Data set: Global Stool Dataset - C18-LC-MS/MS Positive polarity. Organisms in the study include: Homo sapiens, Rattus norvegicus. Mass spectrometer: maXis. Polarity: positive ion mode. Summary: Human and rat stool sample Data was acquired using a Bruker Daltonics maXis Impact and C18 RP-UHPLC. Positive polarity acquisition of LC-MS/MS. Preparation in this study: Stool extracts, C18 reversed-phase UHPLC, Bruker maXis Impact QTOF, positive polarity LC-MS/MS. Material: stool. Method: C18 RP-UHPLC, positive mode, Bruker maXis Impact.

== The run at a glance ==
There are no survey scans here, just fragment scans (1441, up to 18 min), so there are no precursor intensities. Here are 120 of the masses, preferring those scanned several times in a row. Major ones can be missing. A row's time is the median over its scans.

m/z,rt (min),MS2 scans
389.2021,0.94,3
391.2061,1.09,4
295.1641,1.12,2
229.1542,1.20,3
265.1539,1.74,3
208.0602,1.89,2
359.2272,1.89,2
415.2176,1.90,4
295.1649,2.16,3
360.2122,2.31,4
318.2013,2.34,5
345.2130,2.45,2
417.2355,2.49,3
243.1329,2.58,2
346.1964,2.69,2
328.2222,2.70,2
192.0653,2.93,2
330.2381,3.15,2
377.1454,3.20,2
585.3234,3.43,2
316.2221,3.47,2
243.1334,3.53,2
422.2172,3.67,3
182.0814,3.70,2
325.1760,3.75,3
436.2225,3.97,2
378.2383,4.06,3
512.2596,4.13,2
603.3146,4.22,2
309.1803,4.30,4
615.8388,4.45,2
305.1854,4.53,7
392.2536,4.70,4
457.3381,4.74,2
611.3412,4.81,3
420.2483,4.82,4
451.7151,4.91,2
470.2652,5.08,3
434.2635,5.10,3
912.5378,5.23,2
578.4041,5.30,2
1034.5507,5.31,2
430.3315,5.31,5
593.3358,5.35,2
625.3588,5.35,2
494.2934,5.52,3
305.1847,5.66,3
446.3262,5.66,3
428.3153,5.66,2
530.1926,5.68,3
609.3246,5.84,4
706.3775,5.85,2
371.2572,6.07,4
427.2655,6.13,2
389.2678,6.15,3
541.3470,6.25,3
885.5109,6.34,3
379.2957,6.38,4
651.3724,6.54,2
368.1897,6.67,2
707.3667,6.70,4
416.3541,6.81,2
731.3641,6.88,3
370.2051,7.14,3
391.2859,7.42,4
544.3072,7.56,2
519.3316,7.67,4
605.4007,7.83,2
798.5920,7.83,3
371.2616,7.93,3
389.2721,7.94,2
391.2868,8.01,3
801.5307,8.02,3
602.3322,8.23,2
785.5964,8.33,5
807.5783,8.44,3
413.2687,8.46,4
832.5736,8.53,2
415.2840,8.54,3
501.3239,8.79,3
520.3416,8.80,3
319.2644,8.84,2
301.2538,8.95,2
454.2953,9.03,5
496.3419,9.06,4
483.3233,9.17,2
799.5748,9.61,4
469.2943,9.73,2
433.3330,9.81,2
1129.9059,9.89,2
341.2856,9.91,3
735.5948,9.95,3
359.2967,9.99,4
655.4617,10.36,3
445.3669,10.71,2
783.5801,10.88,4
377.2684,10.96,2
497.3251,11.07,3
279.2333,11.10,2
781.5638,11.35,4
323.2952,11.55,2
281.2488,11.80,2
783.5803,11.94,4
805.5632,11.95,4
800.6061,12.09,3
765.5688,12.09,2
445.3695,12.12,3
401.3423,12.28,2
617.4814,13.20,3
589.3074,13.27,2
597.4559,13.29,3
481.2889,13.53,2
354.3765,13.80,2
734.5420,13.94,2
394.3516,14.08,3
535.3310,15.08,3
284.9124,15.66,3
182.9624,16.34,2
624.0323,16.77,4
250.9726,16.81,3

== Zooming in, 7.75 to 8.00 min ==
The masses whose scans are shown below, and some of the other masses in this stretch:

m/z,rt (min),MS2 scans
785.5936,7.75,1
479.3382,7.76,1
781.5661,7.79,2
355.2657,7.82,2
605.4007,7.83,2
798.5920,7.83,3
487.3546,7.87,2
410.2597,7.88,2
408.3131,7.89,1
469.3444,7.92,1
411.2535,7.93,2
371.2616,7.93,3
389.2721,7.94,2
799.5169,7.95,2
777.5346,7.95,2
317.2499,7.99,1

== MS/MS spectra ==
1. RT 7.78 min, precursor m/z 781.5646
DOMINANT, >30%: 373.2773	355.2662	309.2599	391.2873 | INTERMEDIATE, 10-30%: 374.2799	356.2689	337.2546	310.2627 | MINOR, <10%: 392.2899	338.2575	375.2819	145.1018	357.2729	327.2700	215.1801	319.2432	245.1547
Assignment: The ion is C48H77O8+. (p = 1.00). Class: Steroids and steroid derivatives.
Assigned peaks:
- m/z 391.2873 C24H39O4+
- m/z 373.2773 C24H37O3+
- m/z 355.2662 C24H35O2+
- m/z 337.2546 C24H33O+
- m/z 309.2599 C23H33+

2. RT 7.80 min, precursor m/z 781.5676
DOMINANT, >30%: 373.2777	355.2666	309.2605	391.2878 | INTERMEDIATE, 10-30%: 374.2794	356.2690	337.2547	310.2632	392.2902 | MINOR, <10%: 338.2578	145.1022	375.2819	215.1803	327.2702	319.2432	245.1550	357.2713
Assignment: The ion is C48H77O8+. (p = 1.00). Class: Steroids and steroid derivatives.
Assigned peaks:
- m/z 391.2878 C24H39O4+
- m/z 373.2777 C24H37O3+
- m/z 355.2666 C24H35O2+
- m/z 337.2547 C24H33O+
- m/z 309.2605 C23H33+

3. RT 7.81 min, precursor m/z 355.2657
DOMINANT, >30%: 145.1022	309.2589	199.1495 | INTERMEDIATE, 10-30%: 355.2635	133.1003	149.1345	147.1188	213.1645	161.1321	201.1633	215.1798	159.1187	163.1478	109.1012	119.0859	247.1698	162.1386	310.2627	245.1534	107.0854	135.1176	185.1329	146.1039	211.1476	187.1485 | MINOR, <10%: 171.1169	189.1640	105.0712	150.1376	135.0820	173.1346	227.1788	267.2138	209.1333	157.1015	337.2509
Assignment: The ion is C24H35O2+. (p = 1.00). Class: Steroids and steroid derivatives.
Assigned peaks:
- m/z 355.2635 C24H35O2+ (precursor)
- m/z 337.2509 C24H33O+ (H2O lost)
- m/z 309.2589 C23H33+ (CH2O2 lost)
- m/z 267.2138 C20H27+ (C4H8O2 lost)
- m/z 247.1698 C16H23O2+ (C8H12 lost)
- m/z 245.1534 C16H21O2+ (C8H14 lost)
- m/z 227.1788 C17H23+ (C7H12O2 lost)
- m/z 215.1798 C16H23+ (C8H12O2 lost)
- m/z 213.1645 C16H21+ (C8H14O2 lost)
- m/z 211.1476 C16H19+ (C8H16O2 lost)
- m/z 209.1333 C16H17+ (C8H18O2 lost)
- m/z 201.1633 C15H21+ (C9H14O2 lost)
- m/z 199.1495 C15H19+ (C9H16O2 lost)
- m/z 189.1640 C14H21+ (C10H14O2 lost)
- m/z 187.1485 C14H19+ (C10H16O2 lost)
- m/z 185.1329 C14H17+ (C10H18O2 lost)
- m/z 173.1346 C13H17+ (C11H18O2 lost)
- m/z 171.1169 C13H15+ (C11H20O2 lost)
- m/z 163.1478 C12H19+ (C12H16O2 lost)
- m/z 161.1321 C12H17+ (C12H18O2 lost)
- m/z 159.1187 C12H15+ (C12H20O2 lost)
- m/z 157.1015 C12H13+ (C12H22O2 lost)
- m/z 149.1345 C11H17+
- m/z 147.1188 C11H15+
- m/z 145.1022 C11H13+
- m/z 135.1176 C10H15+
- m/z 135.0820 C9H11O+
- m/z 133.1003 C10H13+
- m/z 119.0859 C9H11+
- m/z 109.1012 C8H13+
- m/z 107.0854 C8H11+
- m/z 105.0712 C8H9+

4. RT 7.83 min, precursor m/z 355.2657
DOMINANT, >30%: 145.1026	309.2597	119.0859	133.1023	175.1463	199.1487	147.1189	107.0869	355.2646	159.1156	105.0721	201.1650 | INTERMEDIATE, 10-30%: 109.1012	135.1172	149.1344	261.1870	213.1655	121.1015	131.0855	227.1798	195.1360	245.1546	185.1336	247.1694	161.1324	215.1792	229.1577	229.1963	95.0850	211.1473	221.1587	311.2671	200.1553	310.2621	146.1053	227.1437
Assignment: The ion is C24H35O2+. (p = 1.00). Class: Steroids and steroid derivatives. May be an in-source fragment.
Assigned peaks:
- m/z 355.2646 C24H35O2+ (precursor)
- m/z 309.2597 C23H33+ (CH2O2 lost)
- m/z 261.1870 C17H25O2+ (C7H10 lost)
- m/z 247.1694 C16H23O2+ (C8H12 lost)
- m/z 245.1546 C16H21O2+ (C8H14 lost)
- m/z 229.1963 C17H25+ (C7H10O2 lost)
- m/z 229.1577 C16H21O+ (C8H14O lost)
- m/z 227.1798 C17H23+ (C7H12O2 lost)
- m/z 227.1437 C16H19O+ (C8H16O lost)
- m/z 215.1792 C16H23+ (C8H12O2 lost)
- m/z 213.1655 C16H21+ (C8H14O2 lost)
- m/z 211.1473 C16H19+ (C8H16O2 lost)
- m/z 201.1650 C15H21+ (C9H14O2 lost)
- m/z 199.1487 C15H19+ (C9H16O2 lost)
- m/z 185.1336 C14H17+ (C10H18O2 lost)
- m/z 161.1324 C12H17+ (C12H18O2 lost)
- m/z 159.1156 C12H15+ (C12H20O2 lost)
- m/z 149.1344 C11H17+
- m/z 147.1189 C11H15+
- m/z 145.1026 C11H13+
- m/z 135.1172 C10H15+
- m/z 133.1023 C10H13+
- m/z 131.0855 C10H11+
- m/z 121.1015 C9H13+
- m/z 119.0859 C9H11+
- m/z 109.1012 C8H13+
- m/z 107.0869 C8H11+
- m/z 95.0850 C7H11+

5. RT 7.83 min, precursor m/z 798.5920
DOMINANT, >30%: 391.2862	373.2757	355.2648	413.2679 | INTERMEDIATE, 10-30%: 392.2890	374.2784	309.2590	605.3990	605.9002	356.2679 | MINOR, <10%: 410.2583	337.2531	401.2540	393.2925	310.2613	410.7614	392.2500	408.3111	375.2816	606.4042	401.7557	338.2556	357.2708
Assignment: Ion formula probably C48H80NO8+. Another ion of the same compound would help confirm this. (p = 0.54).
Assigned peaks:
- m/z 413.2679 C26H37O4+
- m/z 410.2583 C22H36NO6+
- m/z 401.2540 C21H37O7+
- m/z 391.2862 C24H39O4+
- m/z 373.2757 C24H37O3+
- m/z 355.2648 C24H35O2+
- m/z 337.2531 C24H33O+
- m/z 309.2590 C23H33+

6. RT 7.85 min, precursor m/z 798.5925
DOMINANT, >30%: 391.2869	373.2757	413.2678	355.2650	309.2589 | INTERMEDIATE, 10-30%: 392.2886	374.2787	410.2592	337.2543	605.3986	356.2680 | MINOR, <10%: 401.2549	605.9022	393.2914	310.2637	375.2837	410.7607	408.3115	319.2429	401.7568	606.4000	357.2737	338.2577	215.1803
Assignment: Ion formula probably C48H80NO8+. Another ion of the same compound would help confirm this. (p = 0.58).
Assigned peaks:
- m/z 413.2678 C26H37O4+
- m/z 401.2549 C21H37O7+
- m/z 391.2869 C24H39O4+
- m/z 373.2757 C24H37O3+
- m/z 355.2650 C24H35O2+
- m/z 337.2543 C24H33O+
- m/z 309.2589 C23H33+

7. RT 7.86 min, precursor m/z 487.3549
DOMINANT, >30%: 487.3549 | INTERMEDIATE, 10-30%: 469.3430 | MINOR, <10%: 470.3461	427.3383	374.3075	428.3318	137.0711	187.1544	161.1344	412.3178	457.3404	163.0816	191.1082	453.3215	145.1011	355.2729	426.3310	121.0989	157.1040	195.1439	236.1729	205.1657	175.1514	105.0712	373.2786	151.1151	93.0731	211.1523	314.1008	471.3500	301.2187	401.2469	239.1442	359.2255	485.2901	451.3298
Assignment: Ion formula probably C29H47N2O4+. A better scan would help confirm this. (p = 0.84).
Assigned peaks:
- m/z 469.3430 C29H45N2O3+ (H2O lost)
- m/z 457.3404 C28H45N2O3+ (CH2O lost)
- m/z 451.3298 C29H43N2O2+ (2 H2O lost)
- m/z 412.3178 C27H42NO2+ (C2H5NO2 lost)
- m/z 401.2469 C23H33N2O4+ (C6H14 lost)
- m/z 374.3075 C24H40NO2+ (C5H7NO2 lost)
- m/z 359.2255 C22H31O4+ (C7H16N2 lost)
- m/z 355.2729 C23H35N2O+ (C6H12O3 lost)
- m/z 301.2187 C20H29O2+ (C9H18N2O2 lost)
- m/z 239.1442 C17H19O+
- m/z 191.1082 C12H15O2+
- m/z 161.1344 C12H17+
- m/z 145.1011 C11H13+
- m/z 137.0711 C7H9N2O+
- m/z 121.0989 C4H13N2O2+
- m/z 105.0712 C8H9+

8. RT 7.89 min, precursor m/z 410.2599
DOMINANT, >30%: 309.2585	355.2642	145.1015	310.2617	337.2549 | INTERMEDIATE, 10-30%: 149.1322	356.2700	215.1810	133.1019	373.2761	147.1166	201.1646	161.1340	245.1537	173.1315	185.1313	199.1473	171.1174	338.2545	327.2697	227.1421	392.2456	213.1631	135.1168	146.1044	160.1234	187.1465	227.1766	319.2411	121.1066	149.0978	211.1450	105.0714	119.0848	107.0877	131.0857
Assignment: Mass differences fit H2O to 392.2456. By mass alone: 133.1019 C10H13+.

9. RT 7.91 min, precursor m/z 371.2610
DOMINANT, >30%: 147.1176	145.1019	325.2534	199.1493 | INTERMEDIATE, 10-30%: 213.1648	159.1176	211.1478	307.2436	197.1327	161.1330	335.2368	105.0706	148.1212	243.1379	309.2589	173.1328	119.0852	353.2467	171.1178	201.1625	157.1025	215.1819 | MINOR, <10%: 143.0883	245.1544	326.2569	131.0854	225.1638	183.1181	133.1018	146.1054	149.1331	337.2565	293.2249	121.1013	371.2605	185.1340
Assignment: The ion is C24H35O3+. (p = 1.00). Class: Steroids and steroid derivatives.
Assigned peaks:
- m/z 371.2605 C24H35O3+ (precursor)
- m/z 353.2467 C24H33O2+ (H2O lost)
- m/z 335.2368 C24H31O+ (2 H2O lost)
- m/z 325.2534 C23H33O+ (CH2O2 lost)
- m/z 309.2589 C23H33+ (CH2O3 lost)
- m/z 307.2436 C23H31+ (CH2O2 + H2O lost)
- m/z 293.2249 C22H29+ (C2H6O3 lost)
- m/z 245.1544 C16H21O2+ (C8H14O lost)
- m/z 243.1379 C16H19O2+ (C8H16O lost)
- m/z 225.1638 C17H21+ (C7H14O3 lost)
- m/z 215.1819 C16H23+ (C8H12O3 lost)
- m/z 213.1648 C16H21+ (C8H14O3 lost)
- m/z 211.1478 C16H19+ (C8H16O3 lost)
- m/z 201.1625 C15H21+ (C9H14O3 lost)
- m/z 199.1493 C15H19+ (C9H16O3 lost)
- m/z 197.1327 C15H17+ (C9H18O3 lost)
- m/z 185.1340 C14H17+ (C10H18O3 lost)
- m/z 183.1181 C14H15+ (C10H20O3 lost)
- m/z 173.1328 C13H17+ (C11H18O3 lost)
- m/z 171.1178 C13H15+
- m/z 161.1330 C12H17+
- m/z 159.1176 C12H15+
- m/z 157.1025 C12H13+
- m/z 149.1331 C11H17+
- m/z 147.1176 C11H15+
- m/z 145.1019 C11H13+
- m/z 133.1018 C10H13+
- m/z 131.0854 C10H11+
- m/z 121.1013 C9H13+
- m/z 119.0852 C9H11+
- m/z 105.0706 C8H9+

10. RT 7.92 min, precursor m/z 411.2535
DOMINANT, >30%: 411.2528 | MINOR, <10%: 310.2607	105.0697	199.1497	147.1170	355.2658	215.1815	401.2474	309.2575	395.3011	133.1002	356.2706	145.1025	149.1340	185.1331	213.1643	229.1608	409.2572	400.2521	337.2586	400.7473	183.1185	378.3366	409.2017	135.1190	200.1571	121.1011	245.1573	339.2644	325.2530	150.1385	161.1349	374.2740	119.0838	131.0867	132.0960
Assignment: Ion formula probably C24H36NaO4+. A better scan would help confirm this. (p = 0.75).
Assigned peaks:
- m/z 411.2528 C24H36NaO4+ (precursor)
- m/z 339.2644 C22H36NaO+ (C2O3 lost)
- m/z 229.1608 C16H21O+ (C8H15NaO3 lost)
- m/z 215.1815 C16H23+ (C8H13NaO4 lost)
- m/z 199.1497 C15H19+
- m/z 185.1331 C14H17+
- m/z 183.1185 C14H15+
- m/z 149.1340 C11H17+
- m/z 147.1170 C11H15+
- m/z 145.1025 C11H13+
- m/z 135.1190 C10H15+
- m/z 131.0867 C10H11+
- m/z 121.1011 C9H13+
- m/z 105.0697 C8H9+

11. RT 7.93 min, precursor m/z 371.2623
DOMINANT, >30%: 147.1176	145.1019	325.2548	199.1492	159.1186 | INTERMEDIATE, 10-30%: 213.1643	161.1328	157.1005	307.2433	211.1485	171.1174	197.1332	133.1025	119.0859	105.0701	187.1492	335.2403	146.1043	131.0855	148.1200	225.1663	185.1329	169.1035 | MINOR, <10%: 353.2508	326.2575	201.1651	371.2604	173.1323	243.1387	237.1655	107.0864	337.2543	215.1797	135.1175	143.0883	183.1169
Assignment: The ion is C24H35O3+. A better scan would help confirm this. (p = 0.92).
Assigned peaks:
- m/z 371.2604 C24H35O3+ (precursor)
- m/z 353.2508 C24H33O2+ (H2O lost)
- m/z 335.2403 C24H31O+ (2 H2O lost)
- m/z 325.2548 C23H33O+ (CH2O2 lost)
- m/z 307.2433 C23H31+ (CH2O2 + H2O lost)
- m/z 243.1387 C16H19O2+ (C8H16O lost)
- m/z 237.1655 C18H21+ (C6H14O3 lost)
- m/z 225.1663 C17H21+ (C7H14O3 lost)
- m/z 215.1797 C16H23+ (C8H12O3 lost)
- m/z 213.1643 C16H21+ (C8H14O3 lost)
- m/z 211.1485 C16H19+ (C8H16O3 lost)
- m/z 201.1651 C15H21+ (C9H14O3 lost)
- m/z 199.1492 C15H19+ (C9H16O3 lost)
- m/z 197.1332 C15H17+ (C9H18O3 lost)
- m/z 187.1492 C14H19+ (C10H16O3 lost)
- m/z 185.1329 C14H17+ (C10H18O3 lost)
- m/z 183.1169 C14H15+ (C10H20O3 lost)
- m/z 173.1323 C13H17+ (C11H18O3 lost)
- m/z 171.1174 C13H15+
- m/z 169.1035 C13H13+
- m/z 161.1328 C12H17+
- m/z 159.1186 C12H15+
- m/z 157.1005 C12H13+
- m/z 147.1176 C11H15+
- m/z 145.1019 C11H13+
- m/z 135.1175 C10H15+
- m/z 133.1025 C10H13+
- m/z 131.0855 C10H11+
- m/z 119.0859 C9H11+
- m/z 107.0864 C8H11+
- m/z 105.0701 C8H9+

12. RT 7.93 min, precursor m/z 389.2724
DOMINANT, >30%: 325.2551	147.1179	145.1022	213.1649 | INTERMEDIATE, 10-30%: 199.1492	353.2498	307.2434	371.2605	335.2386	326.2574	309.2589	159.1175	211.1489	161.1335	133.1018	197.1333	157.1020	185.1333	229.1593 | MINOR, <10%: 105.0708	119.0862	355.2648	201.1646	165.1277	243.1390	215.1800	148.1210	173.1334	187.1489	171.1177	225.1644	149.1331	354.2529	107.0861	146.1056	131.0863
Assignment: The ion is C24H37O4+. (p = 1.00). Class: Steroids and steroid derivatives.
Assigned peaks:
- m/z 371.2605 C24H35O3+ (H2O lost)
- m/z 353.2498 C24H33O2+ (2 H2O lost)
- m/z 335.2386 C24H31O+ (3 H2O lost)
- m/z 325.2551 C23H33O+ (CH2O2 + H2O lost)
- m/z 309.2589 C23H33+ (CH4O4 lost)
- m/z 307.2434 C23H31+
- m/z 243.1390 C16H19O2+ (C8H18O2 lost)
- m/z 229.1593 C16H21O+ (C8H16O3 lost)
- m/z 225.1644 C17H21+ (C7H16O4 lost)
- m/z 215.1800 C16H23+ (C8H14O4 lost)
- m/z 213.1649 C16H21+ (C8H16O4 lost)
- m/z 211.1489 C16H19+ (C8H18O4 lost)
- m/z 201.1646 C15H21+ (C9H16O4 lost)
- m/z 199.1492 C15H19+ (C9H18O4 lost)
- m/z 197.1333 C15H17+ (C9H20O4 lost)
- m/z 187.1489 C14H19+
- m/z 185.1333 C14H17+
- m/z 173.1334 C13H17+
- m/z 171.1177 C13H15+
- m/z 165.1277 C11H17O+
- m/z 161.1335 C12H17+
- m/z 159.1175 C12H15+
- m/z 157.1020 C12H13+
- m/z 149.1331 C11H17+
- m/z 147.1179 C11H15+
- m/z 145.1022 C11H13+
- m/z 133.1018 C10H13+
- m/z 131.0863 C10H11+
- m/z 119.0862 C9H11+
- m/z 107.0861 C8H11+
- m/z 105.0708 C8H9+

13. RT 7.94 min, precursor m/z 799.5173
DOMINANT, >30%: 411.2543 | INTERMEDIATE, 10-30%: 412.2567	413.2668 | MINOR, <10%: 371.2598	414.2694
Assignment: The ion is C48H72NaO8+. (p = 0.99) Class: Steroids and steroid derivatives.

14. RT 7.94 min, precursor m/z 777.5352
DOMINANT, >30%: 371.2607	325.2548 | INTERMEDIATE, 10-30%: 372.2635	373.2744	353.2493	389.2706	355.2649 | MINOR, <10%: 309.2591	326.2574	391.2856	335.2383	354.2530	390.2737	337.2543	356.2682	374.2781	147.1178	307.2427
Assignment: Ion formula probably C48H73O8+. A better scan would help confirm this. (p = 0.82).
Assigned peaks:
- m/z 391.2856 C24H39O4+
- m/z 389.2706 C24H37O4+
- m/z 373.2744 C24H37O3+
- m/z 371.2607 C24H35O3+
- m/z 355.2649 C24H35O2+
- m/z 353.2493 C24H33O2+
- m/z 325.2548 C23H33O+
- m/z 309.2591 C23H33+

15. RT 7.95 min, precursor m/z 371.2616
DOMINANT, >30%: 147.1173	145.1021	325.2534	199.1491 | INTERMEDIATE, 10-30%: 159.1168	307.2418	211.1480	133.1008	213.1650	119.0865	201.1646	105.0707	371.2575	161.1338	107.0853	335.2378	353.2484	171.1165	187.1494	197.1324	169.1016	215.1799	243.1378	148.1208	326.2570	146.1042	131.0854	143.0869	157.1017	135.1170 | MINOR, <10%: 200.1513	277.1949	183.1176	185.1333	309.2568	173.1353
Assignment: The ion is C24H35O3+. A better scan would help confirm this. (p = 0.91).
Assigned peaks:
- m/z 371.2575 C24H35O3+ (precursor)
- m/z 353.2484 C24H33O2+ (H2O lost)
- m/z 335.2378 C24H31O+ (2 H2O lost)
- m/z 325.2534 C23H33O+ (CH2O2 lost)
- m/z 309.2568 C23H33+ (CH2O3 lost)
- m/z 307.2418 C23H31+ (CH2O2 + H2O lost)
- m/z 277.1949 C21H25+
- m/z 243.1378 C16H19O2+ (C8H16O lost)
- m/z 215.1799 C16H23+ (C8H12O3 lost)
- m/z 213.1650 C16H21+ (C8H14O3 lost)
- m/z 211.1480 C16H19+ (C8H16O3 lost)
- m/z 201.1646 C15H21+ (C9H14O3 lost)
- m/z 199.1491 C15H19+ (C9H16O3 lost)
- m/z 197.1324 C15H17+ (C9H18O3 lost)
- m/z 187.1494 C14H19+ (C10H16O3 lost)
- m/z 185.1333 C14H17+ (C10H18O3 lost)
- m/z 183.1176 C14H15+ (C10H20O3 lost)
- m/z 171.1165 C13H15+
- m/z 169.1016 C13H13+
- m/z 161.1338 C12H17+
- m/z 159.1168 C12H15+
- m/z 157.1017 C12H13+
- m/z 147.1173 C11H15+
- m/z 145.1021 C11H13+
- m/z 143.0869 C11H11+
- m/z 135.1170 C10H15+
- m/z 133.1008 C10H13+
- m/z 131.0854 C10H11+
- m/z 119.0865 C9H11+
- m/z 107.0853 C8H11+
- m/z 105.0707 C8H9+

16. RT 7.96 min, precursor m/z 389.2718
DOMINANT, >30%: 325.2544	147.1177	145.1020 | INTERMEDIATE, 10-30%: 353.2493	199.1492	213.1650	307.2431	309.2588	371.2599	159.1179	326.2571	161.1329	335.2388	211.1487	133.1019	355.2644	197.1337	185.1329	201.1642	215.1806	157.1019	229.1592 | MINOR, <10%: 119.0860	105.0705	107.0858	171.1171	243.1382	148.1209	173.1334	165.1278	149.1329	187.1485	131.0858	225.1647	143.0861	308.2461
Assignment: The ion is C24H37O4+. (p = 1.00). Class: Steroids and steroid derivatives.
Assigned peaks:
- m/z 371.2599 C24H35O3+ (H2O lost)
- m/z 353.2493 C24H33O2+ (2 H2O lost)
- m/z 335.2388 C24H31O+ (3 H2O lost)
- m/z 325.2544 C23H33O+ (CH2O2 + H2O lost)
- m/z 309.2588 C23H33+ (CH4O4 lost)
- m/z 307.2431 C23H31+
- m/z 243.1382 C16H19O2+ (C8H18O2 lost)
- m/z 229.1592 C16H21O+ (C8H16O3 lost)
- m/z 225.1647 C17H21+ (C7H16O4 lost)
- m/z 215.1806 C16H23+ (C8H14O4 lost)
- m/z 213.1650 C16H21+ (C8H16O4 lost)
- m/z 211.1487 C16H19+ (C8H18O4 lost)
- m/z 201.1642 C15H21+ (C9H16O4 lost)
- m/z 199.1492 C15H19+ (C9H18O4 lost)
- m/z 197.1337 C15H17+ (C9H20O4 lost)
- m/z 187.1485 C14H19+
- m/z 185.1329 C14H17+
- m/z 173.1334 C13H17+
- m/z 171.1171 C13H15+
- m/z 165.1278 C11H17O+
- m/z 161.1329 C12H17+
- m/z 159.1179 C12H15+
- m/z 157.1019 C12H13+
- m/z 149.1329 C11H17+
- m/z 147.1177 C11H15+
- m/z 145.1020 C11H13+
- m/z 143.0861 C11H11+
- m/z 133.1019 C10H13+
- m/z 131.0858 C10H11+
- m/z 119.0860 C9H11+
- m/z 107.0858 C8H11+
- m/z 105.0705 C8H9+

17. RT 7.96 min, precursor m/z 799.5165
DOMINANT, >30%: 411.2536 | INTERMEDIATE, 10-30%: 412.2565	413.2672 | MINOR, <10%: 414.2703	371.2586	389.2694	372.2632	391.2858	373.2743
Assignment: The ion is C48H72NaO8+. (p = 0.99) Class: Steroids and steroid derivatives.

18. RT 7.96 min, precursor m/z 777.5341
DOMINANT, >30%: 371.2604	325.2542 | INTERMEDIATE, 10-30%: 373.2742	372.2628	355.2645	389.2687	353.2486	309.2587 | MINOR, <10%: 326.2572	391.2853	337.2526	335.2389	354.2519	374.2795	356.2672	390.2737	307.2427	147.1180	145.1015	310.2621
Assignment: The ion is C48H73O8+. (p = 0.98). Class: Steroids and steroid derivatives.
Assigned peaks:
- m/z 391.2853 C24H39O4+
- m/z 389.2687 C24H37O4+
- m/z 373.2742 C24H37O3+
- m/z 371.2604 C24H35O3+
- m/z 355.2645 C24H35O2+
- m/z 353.2486 C24H33O2+
- m/z 337.2526 C24H33O+
- m/z 335.2389 C24H31O+
- m/z 325.2542 C23H33O+
- m/z 309.2587 C23H33+

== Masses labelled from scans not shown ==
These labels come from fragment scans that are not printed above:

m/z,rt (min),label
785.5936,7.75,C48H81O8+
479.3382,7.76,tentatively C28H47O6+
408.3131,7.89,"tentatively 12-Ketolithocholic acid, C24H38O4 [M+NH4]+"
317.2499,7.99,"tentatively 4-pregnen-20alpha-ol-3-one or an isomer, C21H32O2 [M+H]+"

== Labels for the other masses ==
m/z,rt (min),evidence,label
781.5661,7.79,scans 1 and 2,C48H77O8+
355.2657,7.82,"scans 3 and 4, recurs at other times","C24H35O2+ (perhaps background, or a peak's tail)"
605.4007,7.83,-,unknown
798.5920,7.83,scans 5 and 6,tentatively C48H80NO8+
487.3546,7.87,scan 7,tentatively C29H47N2O4+
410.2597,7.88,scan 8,unknown
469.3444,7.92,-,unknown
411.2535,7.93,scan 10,tentatively C24H36NaO4+
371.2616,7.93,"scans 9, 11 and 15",C24H35O3+
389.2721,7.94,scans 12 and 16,C24H37O4+
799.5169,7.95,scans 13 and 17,C48H72NaO8+
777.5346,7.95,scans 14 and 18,tentatively C48H73O8+